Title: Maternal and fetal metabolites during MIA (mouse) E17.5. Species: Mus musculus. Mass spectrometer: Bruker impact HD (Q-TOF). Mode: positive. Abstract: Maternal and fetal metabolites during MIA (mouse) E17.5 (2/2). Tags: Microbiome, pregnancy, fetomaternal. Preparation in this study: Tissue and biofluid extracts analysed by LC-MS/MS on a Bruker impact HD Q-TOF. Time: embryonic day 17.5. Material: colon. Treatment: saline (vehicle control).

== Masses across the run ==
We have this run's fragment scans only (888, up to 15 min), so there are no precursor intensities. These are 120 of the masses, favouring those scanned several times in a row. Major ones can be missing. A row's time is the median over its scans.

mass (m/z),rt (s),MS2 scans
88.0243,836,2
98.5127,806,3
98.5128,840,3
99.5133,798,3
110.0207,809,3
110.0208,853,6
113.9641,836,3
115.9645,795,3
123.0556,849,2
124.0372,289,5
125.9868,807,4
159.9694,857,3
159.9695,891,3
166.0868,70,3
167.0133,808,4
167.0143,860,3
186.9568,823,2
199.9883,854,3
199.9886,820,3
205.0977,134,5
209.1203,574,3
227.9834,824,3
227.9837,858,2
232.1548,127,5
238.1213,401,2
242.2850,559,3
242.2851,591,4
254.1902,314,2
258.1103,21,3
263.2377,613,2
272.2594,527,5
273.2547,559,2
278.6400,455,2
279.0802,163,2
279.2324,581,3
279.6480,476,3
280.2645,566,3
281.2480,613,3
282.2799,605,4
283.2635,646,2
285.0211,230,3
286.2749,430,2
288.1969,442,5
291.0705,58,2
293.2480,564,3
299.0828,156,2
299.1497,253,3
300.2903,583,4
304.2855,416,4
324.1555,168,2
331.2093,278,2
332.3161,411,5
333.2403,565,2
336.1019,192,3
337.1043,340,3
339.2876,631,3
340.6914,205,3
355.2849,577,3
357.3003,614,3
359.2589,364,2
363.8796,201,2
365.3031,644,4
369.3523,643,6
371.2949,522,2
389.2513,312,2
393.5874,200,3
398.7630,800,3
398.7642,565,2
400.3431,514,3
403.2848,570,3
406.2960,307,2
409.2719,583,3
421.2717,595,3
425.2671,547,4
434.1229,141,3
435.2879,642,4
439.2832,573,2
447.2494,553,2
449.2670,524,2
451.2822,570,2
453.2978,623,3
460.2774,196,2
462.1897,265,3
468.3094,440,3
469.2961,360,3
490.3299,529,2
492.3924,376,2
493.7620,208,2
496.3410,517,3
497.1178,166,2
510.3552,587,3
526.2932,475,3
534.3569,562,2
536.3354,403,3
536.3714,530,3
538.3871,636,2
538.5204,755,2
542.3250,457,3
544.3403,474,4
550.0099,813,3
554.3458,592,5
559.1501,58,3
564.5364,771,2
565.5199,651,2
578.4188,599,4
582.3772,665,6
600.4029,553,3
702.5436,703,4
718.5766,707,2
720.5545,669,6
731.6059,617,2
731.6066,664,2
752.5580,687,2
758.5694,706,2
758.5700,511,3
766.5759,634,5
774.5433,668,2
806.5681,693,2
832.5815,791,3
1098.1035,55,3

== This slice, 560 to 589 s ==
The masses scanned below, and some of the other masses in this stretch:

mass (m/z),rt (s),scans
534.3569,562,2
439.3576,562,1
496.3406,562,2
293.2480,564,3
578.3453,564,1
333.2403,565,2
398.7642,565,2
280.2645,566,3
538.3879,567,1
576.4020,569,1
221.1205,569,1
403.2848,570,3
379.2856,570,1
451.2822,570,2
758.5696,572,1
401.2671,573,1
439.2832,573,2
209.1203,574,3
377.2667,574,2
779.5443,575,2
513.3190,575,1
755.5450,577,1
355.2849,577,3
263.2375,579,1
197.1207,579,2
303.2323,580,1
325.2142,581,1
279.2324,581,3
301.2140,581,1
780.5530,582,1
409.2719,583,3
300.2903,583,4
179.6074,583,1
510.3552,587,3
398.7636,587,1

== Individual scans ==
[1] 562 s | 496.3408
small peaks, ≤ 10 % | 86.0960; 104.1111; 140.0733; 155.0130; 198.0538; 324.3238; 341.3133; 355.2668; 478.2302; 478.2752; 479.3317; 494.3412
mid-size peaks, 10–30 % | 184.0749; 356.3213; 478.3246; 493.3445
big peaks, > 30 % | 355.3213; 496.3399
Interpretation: Best ion formula, uncertain: C24H51NO7P+. Estimated probability 0.84. Likely class: Glycerophospholipids.
Assigned peaks:
86.0960 C5H12N+
184.0749 C5H15NO4P+
198.0538 C5H13NO5P+
355.3213 C22H43O3+
496.3399 precursor

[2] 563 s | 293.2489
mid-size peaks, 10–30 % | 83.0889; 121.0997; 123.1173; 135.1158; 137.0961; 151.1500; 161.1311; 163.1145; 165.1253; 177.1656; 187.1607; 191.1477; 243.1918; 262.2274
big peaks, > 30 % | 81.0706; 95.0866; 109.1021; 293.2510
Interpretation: Small ions: 123.1173 C9H15+, 109.1021 C8H13+, 81.0706 C6H9+. No confident formula. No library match.

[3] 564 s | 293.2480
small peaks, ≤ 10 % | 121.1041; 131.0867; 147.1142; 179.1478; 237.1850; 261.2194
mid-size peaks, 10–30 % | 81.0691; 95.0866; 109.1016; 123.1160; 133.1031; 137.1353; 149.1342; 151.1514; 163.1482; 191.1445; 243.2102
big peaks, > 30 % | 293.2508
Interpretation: Precursor loses C4H8 to 237.1850. Small ions: 163.1482 C12H19+, 109.1016 C8H13+. No confident formula. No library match.

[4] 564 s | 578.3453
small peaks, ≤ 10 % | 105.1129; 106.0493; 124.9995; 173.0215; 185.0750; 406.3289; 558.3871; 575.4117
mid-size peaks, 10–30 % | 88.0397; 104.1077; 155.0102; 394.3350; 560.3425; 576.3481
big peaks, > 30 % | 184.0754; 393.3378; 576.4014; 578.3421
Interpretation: The ion is C28H53NO9P+.

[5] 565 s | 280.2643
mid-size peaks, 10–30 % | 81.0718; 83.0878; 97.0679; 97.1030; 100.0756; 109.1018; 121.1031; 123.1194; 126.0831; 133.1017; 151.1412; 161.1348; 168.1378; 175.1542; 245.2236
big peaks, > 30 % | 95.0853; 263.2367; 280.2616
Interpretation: Small ions: 109.1018 C8H13+, 95.0853 C7H11+. No confident formula. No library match.

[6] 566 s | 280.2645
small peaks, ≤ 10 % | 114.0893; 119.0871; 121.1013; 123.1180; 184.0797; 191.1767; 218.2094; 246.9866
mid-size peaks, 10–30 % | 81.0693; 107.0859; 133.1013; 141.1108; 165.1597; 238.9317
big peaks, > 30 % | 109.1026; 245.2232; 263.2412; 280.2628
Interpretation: Small ions: 121.1013 C9H13+, 107.0859 C8H11+. No confident formula. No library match.

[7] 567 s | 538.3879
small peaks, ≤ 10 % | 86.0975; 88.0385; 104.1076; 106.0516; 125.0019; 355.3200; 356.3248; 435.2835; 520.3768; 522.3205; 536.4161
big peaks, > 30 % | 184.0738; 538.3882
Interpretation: [M+H]+ of LPC 19:0, C27H56NO7P (rule-based lipid annotation).
Assigned peaks:
86.0975 C5H12N+
104.1076 C5H14NO+
184.0738 C5H15NO4P+
520.3768 C27H55NO6P+
538.3882 precursor

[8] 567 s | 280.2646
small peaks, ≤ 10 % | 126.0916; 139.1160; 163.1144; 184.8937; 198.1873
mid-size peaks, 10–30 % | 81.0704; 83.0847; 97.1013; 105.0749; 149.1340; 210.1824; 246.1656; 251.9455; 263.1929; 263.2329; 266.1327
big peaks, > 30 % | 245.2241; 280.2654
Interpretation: Best ion formula, uncertain: C18H34NO+.

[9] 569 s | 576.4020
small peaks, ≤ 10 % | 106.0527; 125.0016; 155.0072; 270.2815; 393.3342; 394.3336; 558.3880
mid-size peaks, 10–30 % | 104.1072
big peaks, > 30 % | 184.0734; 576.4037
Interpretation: LPC 22:2, C30H58NO7P, [M+H]+; lysophosphatidylcholine by its class-specific fragments. Double-bond position and branching are not determined.
Assigned peaks:
104.1072 C5H14NO+
184.0734 C5H15NO4P+
394.3336 C24H44NO3+
576.4037 precursor

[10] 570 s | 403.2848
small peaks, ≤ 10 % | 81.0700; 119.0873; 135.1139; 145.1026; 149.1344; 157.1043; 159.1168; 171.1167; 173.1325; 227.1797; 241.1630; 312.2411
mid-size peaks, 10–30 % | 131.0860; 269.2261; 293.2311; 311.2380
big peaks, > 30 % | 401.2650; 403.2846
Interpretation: Best ion formula, uncertain: C25H39O4+.

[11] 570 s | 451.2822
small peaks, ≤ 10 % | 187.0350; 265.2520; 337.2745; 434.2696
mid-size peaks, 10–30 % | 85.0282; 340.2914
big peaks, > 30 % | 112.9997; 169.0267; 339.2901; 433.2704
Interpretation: Ion C22H44O7P+, likely [M+H]+ of C22H43O7P; structure open. Estimated probability 0.85. Likely class: Glycerophospholipids.
Possible structures for C22H43O7P [M+H]+ (probability):
59% CCCCCCCCC=CCCCCCCCC(=O)OCC(O)COP(=O)(O)OC
7% CCCCCCCCC=CCCCCCCCC(=O)OC(CO)COP(=O)(O)OC
34% not listed
Assigned peaks:
85.0282 C4H5O2+
112.9997 CH6O4P+
169.0267 C4H10O5P+
337.2745 C21H37O3+
339.2901 C21H39O3+

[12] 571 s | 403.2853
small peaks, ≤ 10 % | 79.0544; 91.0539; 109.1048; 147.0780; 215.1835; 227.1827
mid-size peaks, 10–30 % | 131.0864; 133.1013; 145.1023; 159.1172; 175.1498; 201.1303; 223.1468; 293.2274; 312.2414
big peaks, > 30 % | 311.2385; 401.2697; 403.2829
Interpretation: Tentative formulas, best first: C25H39O4+ 0.73. If C25H39O4+: assigned ions: 311.2385 C22H31O+, 293.2274 C22H29+, 175.1498 C13H19+, 159.1172 C12H15+, 145.1023 C11H13+, 133.1013 C10H13+, 131.0864 C10H11+, 91.0539 C7H7+, 79.0544 C6H7+. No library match.

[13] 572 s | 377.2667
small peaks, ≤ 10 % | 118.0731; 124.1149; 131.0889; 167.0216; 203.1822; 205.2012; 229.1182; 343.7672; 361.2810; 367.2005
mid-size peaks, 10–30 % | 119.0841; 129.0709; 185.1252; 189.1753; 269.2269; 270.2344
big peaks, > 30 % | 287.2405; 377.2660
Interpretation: The ion is C21H38NaO4+. Another ion of the same compound would help confirm this.

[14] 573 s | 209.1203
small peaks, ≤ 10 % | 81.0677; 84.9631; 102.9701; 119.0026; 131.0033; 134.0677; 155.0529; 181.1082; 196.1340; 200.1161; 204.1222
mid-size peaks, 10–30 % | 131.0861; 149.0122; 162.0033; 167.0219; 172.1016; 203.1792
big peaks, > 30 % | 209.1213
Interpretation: No confident formula. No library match.

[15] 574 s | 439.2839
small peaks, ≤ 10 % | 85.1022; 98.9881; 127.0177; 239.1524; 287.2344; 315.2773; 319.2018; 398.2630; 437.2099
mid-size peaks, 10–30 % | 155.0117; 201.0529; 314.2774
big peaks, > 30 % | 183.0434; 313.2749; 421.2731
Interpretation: Precursor loses H2O to 421.2731. Tentative formulas, best first: C22H40N4O3P+ 0.10. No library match.

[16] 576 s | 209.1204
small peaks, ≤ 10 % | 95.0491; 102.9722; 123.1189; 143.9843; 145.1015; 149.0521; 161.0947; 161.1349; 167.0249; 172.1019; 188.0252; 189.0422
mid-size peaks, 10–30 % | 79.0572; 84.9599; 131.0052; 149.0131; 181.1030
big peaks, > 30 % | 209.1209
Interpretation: No confident formula. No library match.

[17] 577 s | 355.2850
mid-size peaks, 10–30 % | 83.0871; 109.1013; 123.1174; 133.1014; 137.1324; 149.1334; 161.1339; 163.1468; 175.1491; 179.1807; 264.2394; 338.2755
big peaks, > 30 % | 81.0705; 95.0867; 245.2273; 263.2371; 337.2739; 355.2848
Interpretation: Lipid MG 18:2 (C21H38O4, [M+H]+), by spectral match. (monoacylglycerol).
Assigned peaks:
81.0705 C6H9+
95.0867 C7H11+
109.1013 C8H13+
123.1174 C9H15+
133.1014 C10H13+
137.1324 C10H17+
149.1334 C11H17+
161.1339 C12H17+
175.1491 C13H19+
179.1807 C13H23+
245.2273 C18H29+
263.2371 C18H31O+
337.2739 C21H37O3+
355.2848 precursor

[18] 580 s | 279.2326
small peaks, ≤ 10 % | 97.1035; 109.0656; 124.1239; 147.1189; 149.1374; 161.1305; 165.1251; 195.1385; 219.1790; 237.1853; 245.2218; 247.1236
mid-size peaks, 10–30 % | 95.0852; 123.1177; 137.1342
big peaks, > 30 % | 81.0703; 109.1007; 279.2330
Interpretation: The ion is C18H31O2+. Estimated probability 0.98. Likely class: Fatty Acyls. A better scan would help confirm this.
Assigned peaks:
81.0703 C6H9+
95.0852 C7H11+
109.0656 C7H9O+
109.1007 C8H13+
123.1177 C9H15+
195.1385 C12H19O2+
237.1853 C15H25O2+
279.2330 precursor

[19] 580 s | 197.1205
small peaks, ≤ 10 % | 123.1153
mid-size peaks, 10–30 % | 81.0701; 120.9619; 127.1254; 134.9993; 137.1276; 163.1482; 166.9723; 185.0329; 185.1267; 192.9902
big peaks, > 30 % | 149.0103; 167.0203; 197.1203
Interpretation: No confident formula. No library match.

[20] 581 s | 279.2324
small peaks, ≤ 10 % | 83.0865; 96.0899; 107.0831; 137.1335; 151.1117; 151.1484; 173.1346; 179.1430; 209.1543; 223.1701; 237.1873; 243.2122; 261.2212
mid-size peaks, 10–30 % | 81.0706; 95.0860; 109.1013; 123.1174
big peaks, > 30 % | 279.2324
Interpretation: Probably FA 18:3, C18H30O2, as [M+H]+. Estimated probability 0.80.
Assigned peaks:
81.0706 C6H9+
83.0865 C6H11+
95.0860 C7H11+
109.1013 C8H13+
123.1174 C9H15+
137.1335 C10H17+
151.1117 C10H15O+
151.1484 C11H19+
179.1430 C12H19O+
209.1543 C13H21O2+
223.1701 C14H23O2+
243.2122 C18H27+
279.2324 precursor

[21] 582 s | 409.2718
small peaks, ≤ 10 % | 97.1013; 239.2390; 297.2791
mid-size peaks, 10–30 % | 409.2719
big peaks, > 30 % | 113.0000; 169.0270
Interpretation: Best ion formula, uncertain: C20H42O6P+. Estimated probability 0.58.
Possible structures for C20H41O6P [M+H]+ (probability):
16% CCCCCCCCCCCCCCCC1OCC(COP(=O)(O)OC)O1 (in silico)
84% not listed
Assigned peaks:
97.1013 C7H13+
113.0000 CH6O4P+
169.0270 C4H10O5P+
297.2791 C19H37O2+
409.2719 precursor

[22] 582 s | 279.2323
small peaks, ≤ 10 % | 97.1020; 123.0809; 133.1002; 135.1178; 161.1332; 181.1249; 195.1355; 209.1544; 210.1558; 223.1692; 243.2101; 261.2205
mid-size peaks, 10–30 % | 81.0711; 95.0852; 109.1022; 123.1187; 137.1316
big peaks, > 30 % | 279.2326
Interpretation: The ion is C18H31O2+. Estimated probability 0.98. Likely class: Fatty Acyls. A better scan would help confirm this.
Assigned peaks:
81.0711 C6H9+
95.0852 C7H11+
97.1020 C7H13+
109.1022 C8H13+
123.0809 C8H11O+
135.1178 C10H15+
161.1332 C12H17+
209.1544 C13H21O2+
223.1692 C14H23O2+
279.2326 precursor

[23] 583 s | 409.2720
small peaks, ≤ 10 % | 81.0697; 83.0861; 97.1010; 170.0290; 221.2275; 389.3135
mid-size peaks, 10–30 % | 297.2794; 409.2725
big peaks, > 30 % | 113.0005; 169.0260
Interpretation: Best ion formula, uncertain: C20H42O6P+. Estimated probability 0.58.
Possible structures for C20H41O6P [M+H]+ (probability):
16% CCCCCCCCCCCCCCCC1OCC(COP(=O)(O)OC)O1 (in silico)
84% not listed
Assigned peaks:
81.0697 C6H9+
83.0861 C6H11+
97.1010 C7H13+
113.0005 CH6O4P+
169.0260 C4H10O5P+
221.2275 C16H29+
297.2794 C19H37O2+
409.2725 precursor

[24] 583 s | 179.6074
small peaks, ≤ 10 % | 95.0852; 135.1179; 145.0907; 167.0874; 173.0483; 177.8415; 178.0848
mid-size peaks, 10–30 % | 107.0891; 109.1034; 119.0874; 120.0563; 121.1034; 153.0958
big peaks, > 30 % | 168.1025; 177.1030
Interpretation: No confident formula. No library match.

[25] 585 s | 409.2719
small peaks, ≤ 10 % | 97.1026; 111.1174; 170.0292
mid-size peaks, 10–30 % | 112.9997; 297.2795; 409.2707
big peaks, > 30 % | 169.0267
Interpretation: Best ion formula, uncertain: C20H42O6P+. Estimated probability 0.58.
Possible structures for C20H41O6P [M+H]+ (probability):
16% CCCCCCCCCCCCCCCC1OCC(COP(=O)(O)OC)O1 (in silico)
84% not listed
Assigned peaks:
111.1174 C8H15+
112.9997 CH6O4P+
169.0267 C4H10O5P+
297.2795 C19H37O2+
409.2707 precursor

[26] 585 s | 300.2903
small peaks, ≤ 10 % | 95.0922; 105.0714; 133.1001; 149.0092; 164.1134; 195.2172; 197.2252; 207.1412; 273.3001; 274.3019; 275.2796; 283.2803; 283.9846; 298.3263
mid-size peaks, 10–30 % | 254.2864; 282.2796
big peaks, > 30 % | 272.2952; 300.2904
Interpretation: Ion C18H38NO2+, likely [M+H]+ of C18H37NO2; structure open. Estimated probability 0.80.
Assigned peaks:
272.2952 C17H38NO+
282.2796 C18H36NO+
300.2904 precursor

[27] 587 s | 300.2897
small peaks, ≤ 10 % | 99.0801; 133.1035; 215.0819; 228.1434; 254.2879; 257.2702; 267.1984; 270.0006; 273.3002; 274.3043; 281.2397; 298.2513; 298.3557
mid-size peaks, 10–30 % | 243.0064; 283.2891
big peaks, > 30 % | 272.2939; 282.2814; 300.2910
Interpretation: Best ion formula, uncertain: C18H38NO2+.

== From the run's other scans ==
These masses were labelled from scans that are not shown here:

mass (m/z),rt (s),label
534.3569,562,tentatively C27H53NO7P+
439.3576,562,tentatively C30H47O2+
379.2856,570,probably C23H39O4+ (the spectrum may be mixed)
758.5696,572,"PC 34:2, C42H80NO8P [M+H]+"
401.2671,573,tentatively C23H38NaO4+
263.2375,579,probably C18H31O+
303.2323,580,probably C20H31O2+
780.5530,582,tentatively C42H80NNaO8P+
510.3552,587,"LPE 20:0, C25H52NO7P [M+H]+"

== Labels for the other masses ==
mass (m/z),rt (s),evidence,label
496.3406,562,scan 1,tentatively C24H51NO7P+
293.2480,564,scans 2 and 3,not assigned
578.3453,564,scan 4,probably C28H53NO9P+
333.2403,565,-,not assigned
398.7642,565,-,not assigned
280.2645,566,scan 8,tentatively C18H34NO+
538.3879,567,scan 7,"LPC 19:0, C27H56NO7P [M+H]+"
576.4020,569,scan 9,"LPC 22:2, C30H58NO7P [M+H]+"
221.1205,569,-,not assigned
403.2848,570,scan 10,tentatively C25H39O4+
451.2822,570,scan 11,probably C22H43O7P [M+H]+
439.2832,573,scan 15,not assigned
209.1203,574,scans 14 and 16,not assigned
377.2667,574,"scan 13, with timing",probably [M+Na]+ of the molecule that gives 355.2849 (putatively MG 18:2)
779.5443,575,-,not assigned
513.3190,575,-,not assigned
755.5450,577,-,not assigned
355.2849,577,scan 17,"putatively MG 18:2, C21H38O4 [M+H]+"
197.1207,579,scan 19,not assigned
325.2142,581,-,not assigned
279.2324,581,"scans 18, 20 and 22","likely FA 18:3, C18H30O2 [M+H]+"
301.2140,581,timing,probably [M+Na]+ of the molecule that gives 279.2324 (likely FA 18:3)
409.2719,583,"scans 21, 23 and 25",tentatively C20H42O6P+
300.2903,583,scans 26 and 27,probably C18H37NO2 [M+H]+
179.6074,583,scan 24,not assigned
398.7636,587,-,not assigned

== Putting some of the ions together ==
- At 577 s, 2 masses probably come from one molecule, putatively MG 18:2 (C21H38O4): 355.2849 [M+H]+ and 377.2667 [M+Na]+.
- At 581 s, 2 masses probably come from one molecule, likely FA 18:3 (C18H30O2): 279.2324 [M+H]+ and 301.2140 [M+Na]+.